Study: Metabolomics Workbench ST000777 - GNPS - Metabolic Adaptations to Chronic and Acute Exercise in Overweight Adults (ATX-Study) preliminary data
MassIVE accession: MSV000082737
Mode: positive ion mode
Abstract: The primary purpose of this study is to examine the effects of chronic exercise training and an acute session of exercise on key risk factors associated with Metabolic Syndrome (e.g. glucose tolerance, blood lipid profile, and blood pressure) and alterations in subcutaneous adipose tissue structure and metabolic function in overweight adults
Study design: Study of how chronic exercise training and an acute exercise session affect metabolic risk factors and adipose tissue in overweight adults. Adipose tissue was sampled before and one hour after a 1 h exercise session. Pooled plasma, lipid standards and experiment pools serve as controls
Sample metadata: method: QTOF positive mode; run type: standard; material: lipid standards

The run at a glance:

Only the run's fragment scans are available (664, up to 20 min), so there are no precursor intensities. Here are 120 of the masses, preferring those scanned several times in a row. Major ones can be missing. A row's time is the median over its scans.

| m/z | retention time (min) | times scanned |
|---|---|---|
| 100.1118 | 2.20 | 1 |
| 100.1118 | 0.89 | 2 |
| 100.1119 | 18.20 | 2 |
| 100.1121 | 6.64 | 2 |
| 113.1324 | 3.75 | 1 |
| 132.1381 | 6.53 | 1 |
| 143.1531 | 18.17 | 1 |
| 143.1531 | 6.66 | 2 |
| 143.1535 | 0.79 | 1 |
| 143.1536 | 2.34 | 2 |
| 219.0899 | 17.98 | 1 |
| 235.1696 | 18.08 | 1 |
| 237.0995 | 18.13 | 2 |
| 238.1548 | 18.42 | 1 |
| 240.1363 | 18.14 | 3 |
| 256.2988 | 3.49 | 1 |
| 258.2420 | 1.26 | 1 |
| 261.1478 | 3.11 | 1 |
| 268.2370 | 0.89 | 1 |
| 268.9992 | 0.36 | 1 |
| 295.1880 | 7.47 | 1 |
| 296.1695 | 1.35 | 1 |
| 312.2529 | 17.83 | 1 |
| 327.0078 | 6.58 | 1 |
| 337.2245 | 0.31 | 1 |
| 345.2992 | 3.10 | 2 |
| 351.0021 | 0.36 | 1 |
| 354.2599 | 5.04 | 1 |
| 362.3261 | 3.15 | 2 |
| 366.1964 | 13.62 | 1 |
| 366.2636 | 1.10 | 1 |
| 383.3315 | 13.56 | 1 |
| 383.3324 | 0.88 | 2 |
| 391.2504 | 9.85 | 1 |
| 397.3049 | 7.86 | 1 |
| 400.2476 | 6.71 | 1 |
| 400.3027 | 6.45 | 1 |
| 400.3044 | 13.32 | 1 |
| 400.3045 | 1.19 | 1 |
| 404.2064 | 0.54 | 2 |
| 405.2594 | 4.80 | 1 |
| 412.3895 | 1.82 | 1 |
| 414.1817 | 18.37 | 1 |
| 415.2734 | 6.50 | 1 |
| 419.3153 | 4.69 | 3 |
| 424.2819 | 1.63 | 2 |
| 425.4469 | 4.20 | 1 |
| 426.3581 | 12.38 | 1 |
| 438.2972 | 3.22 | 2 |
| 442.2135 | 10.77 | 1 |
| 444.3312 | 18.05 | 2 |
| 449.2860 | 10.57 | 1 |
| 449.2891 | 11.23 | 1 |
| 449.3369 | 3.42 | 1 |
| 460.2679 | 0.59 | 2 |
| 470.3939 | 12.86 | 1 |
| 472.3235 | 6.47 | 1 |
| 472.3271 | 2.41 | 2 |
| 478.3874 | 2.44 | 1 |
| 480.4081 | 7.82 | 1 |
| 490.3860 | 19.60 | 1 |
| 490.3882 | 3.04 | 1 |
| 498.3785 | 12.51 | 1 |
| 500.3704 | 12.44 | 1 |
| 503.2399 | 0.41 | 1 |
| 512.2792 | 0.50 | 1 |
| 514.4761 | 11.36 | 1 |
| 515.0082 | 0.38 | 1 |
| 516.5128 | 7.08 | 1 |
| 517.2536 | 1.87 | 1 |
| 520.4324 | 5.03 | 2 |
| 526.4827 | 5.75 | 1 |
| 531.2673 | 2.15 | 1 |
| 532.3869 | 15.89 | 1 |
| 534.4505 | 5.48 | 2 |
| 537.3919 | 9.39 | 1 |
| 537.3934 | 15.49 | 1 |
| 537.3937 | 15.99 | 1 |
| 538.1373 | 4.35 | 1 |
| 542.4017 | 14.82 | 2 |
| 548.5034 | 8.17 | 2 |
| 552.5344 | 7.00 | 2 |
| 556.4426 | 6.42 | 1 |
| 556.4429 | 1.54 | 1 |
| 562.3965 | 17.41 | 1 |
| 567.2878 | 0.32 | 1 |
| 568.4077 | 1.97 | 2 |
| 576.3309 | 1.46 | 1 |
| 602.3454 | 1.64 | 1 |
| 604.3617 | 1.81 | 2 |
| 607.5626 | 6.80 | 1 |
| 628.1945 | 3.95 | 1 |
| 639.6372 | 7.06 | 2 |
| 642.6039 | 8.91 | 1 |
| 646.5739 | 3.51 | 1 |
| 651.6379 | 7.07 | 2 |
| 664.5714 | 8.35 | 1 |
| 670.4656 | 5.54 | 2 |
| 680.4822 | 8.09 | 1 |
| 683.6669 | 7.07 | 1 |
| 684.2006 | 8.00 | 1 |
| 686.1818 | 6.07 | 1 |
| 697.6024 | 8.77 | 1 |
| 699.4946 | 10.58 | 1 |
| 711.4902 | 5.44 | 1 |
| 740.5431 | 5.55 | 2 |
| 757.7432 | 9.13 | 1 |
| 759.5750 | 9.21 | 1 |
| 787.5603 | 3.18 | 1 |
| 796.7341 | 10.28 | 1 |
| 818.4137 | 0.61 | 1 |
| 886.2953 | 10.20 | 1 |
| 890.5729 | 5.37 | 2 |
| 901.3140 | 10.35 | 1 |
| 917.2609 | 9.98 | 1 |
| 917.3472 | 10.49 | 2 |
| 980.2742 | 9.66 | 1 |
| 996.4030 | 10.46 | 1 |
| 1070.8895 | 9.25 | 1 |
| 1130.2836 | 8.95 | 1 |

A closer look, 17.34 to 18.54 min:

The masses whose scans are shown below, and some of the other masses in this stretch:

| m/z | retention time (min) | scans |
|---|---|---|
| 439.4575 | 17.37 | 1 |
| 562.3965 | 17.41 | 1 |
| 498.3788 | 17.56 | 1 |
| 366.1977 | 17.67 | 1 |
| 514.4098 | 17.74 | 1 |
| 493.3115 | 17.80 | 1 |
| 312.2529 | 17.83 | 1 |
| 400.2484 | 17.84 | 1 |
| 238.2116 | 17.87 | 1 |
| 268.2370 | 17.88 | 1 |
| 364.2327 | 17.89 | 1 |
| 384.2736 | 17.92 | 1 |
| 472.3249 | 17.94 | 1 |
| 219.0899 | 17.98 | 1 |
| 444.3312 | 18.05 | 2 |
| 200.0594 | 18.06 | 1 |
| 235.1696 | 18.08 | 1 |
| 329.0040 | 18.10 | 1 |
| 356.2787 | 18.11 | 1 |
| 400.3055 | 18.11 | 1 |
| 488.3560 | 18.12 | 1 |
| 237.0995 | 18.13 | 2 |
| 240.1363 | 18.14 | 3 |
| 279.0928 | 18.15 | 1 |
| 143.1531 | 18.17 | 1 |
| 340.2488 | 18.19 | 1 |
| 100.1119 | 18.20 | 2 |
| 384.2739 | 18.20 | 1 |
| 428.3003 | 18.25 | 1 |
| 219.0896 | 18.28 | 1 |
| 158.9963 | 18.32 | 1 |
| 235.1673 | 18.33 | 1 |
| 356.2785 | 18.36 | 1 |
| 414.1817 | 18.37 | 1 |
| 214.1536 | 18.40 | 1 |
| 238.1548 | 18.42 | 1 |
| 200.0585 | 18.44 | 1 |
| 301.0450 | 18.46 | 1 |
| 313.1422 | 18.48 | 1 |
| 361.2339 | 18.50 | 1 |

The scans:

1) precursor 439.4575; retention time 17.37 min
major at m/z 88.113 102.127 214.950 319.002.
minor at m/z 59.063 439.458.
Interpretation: Small ions: 102.127 C6H16N+, 88.113 C5H14N+. No confident formula. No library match.

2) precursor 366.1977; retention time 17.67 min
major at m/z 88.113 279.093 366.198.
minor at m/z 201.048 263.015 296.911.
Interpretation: Small ions: 88.113 C5H14N+. Formula candidates: C24H29ClN+, score 0.22; C22H28N3S+, score 0.08. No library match.

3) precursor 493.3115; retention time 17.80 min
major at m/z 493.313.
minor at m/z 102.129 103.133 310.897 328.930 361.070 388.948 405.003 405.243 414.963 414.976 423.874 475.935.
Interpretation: Best ion formula, uncertain: C26H46NaO7+. This ion alone may not settle the call.

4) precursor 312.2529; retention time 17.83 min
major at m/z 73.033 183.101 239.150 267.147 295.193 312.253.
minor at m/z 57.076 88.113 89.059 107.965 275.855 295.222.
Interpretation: Tentatively NP-40, CC(C)(C)CC(C)(C)c1ccc(OCCOCCO)cc1 or a related isomer (C18H30O3, [M+NH4]+).

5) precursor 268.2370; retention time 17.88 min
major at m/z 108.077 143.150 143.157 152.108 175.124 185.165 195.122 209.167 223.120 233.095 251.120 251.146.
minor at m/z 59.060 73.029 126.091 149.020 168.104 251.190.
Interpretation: Small ions: 59.060 C2H7N2+. No confident formula. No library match.

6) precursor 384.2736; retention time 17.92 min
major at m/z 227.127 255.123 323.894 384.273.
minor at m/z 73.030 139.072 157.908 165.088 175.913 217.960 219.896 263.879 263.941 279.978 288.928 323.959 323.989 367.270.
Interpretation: Best ion formula, uncertain: C21H38NO5+. A better scan would help confirm this.

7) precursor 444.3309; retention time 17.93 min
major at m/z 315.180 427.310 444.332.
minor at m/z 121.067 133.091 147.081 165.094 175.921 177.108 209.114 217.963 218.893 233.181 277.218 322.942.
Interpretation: Composition C24H46NO6+; not identified further. A better scan would help confirm this.

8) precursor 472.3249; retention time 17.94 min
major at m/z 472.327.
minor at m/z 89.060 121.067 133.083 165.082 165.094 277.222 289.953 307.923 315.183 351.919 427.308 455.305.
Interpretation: Best ion formula, uncertain: C25H46NO7+. A better scan would help confirm this.
Possible structures for C25H42O7 [M+NH4]+ (probability):
- CC(C)(C)CC(C)(C)c1ccc(OCCOCCOCCOCCOCCOC=O)cc1 (in silico), p=0.12
- none of these, p=0.88
Peaks:
- 315.183: C16H27O6+ loss of C9H19NO
- 427.308: C24H43O6+ loss of CH3NO
- 472.327: precursor

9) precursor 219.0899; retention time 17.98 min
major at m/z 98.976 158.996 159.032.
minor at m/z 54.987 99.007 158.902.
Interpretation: Reads as metal adduct ion.

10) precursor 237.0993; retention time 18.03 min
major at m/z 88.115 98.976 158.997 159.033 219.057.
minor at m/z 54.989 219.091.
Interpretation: Reads as calcium adduct ion (CaC6H19N3O4+).

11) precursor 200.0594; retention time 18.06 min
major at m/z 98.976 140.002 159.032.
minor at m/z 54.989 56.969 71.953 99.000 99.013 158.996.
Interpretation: Reads as calcium adduct ion (CaC7H14NO3+).

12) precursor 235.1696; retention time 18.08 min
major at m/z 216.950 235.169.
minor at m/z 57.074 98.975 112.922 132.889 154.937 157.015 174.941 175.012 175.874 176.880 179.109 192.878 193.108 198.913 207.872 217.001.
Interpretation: Best ion formula, uncertain: C15H23O2+. A better scan would help confirm this.

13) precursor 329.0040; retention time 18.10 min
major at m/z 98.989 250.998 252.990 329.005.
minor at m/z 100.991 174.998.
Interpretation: Formula candidates: C12H7F2N2O5S+, score 0.51. Top candidate: [M+H]+ of C12H6F2N2O5S. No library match.

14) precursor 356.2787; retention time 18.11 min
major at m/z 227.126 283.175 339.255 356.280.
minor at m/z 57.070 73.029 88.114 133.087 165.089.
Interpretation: Composition C20H38NO4+; not identified further.

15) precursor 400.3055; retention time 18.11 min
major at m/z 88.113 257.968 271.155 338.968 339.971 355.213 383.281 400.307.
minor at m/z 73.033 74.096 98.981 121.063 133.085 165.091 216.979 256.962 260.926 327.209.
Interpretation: Composition C22H42NO5+; not identified further. A better scan would help confirm this.
Peaks:
- 165.091: C10H13O2+
- 271.155: C14H23O5+ loss of C8H19N
- 383.281: C22H39O5+ loss of NH3
- 400.307: precursor

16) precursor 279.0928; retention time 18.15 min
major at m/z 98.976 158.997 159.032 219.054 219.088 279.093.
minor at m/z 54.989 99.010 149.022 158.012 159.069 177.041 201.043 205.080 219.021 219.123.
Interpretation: Reads as metal adduct ion.

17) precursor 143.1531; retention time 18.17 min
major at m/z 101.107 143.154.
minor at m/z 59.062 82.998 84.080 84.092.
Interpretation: Ion C8H19N2+, likely [M+H]+ of C8H18N2; structure open.
Possible structures for C8H18N2 [M+H]+ (probability):
- N,N'-di(propan-2-yl)ethene-1,2-diamine, CC(C)NC=CNC(C)C, p=0.06
- N,N'-di(propan-2-yl)ethanimidamide, CC(=NC(C)C)NC(C)C, p=0.06
- none of these, p=0.88
Peaks:
- 59.062: C2H7N2+ loss of C6H12
- 84.080: C5H10N+ loss of C3H9N
- 101.107: C5H13N2+ loss of C3H6
- 143.154: precursor

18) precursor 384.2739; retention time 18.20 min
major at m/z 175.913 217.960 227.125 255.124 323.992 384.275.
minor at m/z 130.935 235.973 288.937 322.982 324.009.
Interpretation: Best ion formula, uncertain: C21H38NO5+. A better scan would help confirm this.

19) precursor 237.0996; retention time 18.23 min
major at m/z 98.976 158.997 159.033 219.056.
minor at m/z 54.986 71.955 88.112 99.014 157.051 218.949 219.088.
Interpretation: Reads as metal adduct ion.

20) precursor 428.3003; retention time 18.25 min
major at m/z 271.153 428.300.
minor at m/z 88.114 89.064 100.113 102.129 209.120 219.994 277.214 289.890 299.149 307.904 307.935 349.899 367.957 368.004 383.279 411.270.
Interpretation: Neutral losses: CH3NO to 383.279. Small ions: 100.113 C6H14N+. No confident formula. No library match.

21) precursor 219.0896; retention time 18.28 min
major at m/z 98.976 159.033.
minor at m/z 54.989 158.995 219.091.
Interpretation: Reads as metal adduct ion.

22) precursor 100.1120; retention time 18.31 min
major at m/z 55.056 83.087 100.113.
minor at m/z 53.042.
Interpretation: Composition C6H14N+; not identified further.

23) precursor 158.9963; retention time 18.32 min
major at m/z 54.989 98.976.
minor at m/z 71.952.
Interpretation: Reads as inorganic or metal-containing ion.

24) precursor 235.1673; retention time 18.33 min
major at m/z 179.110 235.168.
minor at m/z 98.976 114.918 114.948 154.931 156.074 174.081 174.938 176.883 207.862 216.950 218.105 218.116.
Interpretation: Best ion formula, uncertain: C15H23O2+. The call may need more than this one scan.

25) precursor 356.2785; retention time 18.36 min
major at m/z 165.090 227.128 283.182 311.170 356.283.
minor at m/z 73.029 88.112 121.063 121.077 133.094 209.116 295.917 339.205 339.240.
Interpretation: Best ion formula, uncertain: C20H38NO4+.
Peaks:
- 73.029: C3H5O2+
- 88.112: C5H14N+
- 165.090: C10H13O2+
- 227.128: C12H19O4+ loss of C8H19N
- 356.283: precursor

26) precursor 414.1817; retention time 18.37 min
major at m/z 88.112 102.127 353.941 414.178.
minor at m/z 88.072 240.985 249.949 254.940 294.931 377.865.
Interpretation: Small ions: 102.127 C6H16N+, 88.112 C5H14N+. No confident formula. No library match.

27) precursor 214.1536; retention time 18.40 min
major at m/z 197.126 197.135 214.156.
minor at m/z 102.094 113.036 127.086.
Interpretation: Best ion formula, uncertain: C10H20N3O2+. A better scan would help confirm this.

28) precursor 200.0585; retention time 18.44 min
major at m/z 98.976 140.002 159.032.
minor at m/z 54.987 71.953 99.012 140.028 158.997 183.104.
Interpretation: Reads as calcium adduct ion (CaC7H14NO3+).

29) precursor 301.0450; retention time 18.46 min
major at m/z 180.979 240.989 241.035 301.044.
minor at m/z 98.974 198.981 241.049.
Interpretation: Reads as inorganic or metal-containing ion. A better scan would help confirm this.

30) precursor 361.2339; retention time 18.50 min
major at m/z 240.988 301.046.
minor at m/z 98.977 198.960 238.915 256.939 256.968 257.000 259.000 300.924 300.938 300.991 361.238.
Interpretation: Best ion formula, uncertain: C20H34NaO4+. This ion alone may not settle the call. Some main peaks are unassigned, so the spectrum may be mixed.

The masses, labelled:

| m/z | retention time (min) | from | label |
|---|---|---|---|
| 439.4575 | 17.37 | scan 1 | unknown |
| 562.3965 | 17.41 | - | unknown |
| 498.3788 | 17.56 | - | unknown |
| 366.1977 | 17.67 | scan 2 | unknown |
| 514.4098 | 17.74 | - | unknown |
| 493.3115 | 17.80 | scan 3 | tentatively C26H46NaO7+ |
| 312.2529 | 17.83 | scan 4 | tentatively NP-40 or an isomer, C18H30O3 [M+NH4]+, usually a lab contaminant |
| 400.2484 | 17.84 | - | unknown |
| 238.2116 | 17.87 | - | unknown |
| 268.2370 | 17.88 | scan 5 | unknown |
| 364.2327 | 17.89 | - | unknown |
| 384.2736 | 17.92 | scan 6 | tentatively C21H38NO5+ |
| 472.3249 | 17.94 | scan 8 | tentatively C25H46NO7+ |
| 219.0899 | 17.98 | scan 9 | probably a metal adduct ion |
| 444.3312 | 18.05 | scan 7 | probably C24H46NO6+, in a PEG-type series, so probably a contaminant |
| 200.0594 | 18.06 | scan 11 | probably a calcium adduct ion |
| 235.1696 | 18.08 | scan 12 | tentatively C15H23O2+ |
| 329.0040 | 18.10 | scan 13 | unknown |
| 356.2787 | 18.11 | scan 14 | probably C20H38NO4+, in a PEG-type series, so probably a contaminant |
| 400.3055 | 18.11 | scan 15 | probably C22H42NO5+, in a PEG-type series, so probably a contaminant |
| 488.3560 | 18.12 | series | probably an ethoxylated polymer, in a series with steps of C2H4O |
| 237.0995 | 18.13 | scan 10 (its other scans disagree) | probably a calcium adduct ion |
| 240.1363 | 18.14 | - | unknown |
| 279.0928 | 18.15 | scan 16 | probably a metal adduct ion |
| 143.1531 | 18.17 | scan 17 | probably C8H18N2 [M+H]+ |
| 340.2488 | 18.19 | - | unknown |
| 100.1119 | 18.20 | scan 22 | probably C6H14N+ |
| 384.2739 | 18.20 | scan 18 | tentatively C21H38NO5+ |
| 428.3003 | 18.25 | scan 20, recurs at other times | unknown (perhaps background, or a peak's tail) |
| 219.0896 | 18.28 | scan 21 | probably a metal adduct ion |
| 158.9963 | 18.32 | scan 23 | probably an inorganic or metal-containing ion |
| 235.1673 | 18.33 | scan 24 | tentatively C15H23O2+ |
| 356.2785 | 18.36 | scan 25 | tentatively C20H38NO4+, in a PEG-type series, so probably a contaminant |
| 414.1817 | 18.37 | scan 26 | unknown |
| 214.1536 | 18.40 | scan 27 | tentatively C10H20N3O2+ |
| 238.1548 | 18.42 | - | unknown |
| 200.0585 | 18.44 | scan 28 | probably a calcium adduct ion |
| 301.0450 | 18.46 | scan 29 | probably an inorganic or metal-containing ion |
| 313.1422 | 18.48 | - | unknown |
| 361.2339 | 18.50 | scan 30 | tentatively C20H34NaO4+ (the spectrum may be mixed) |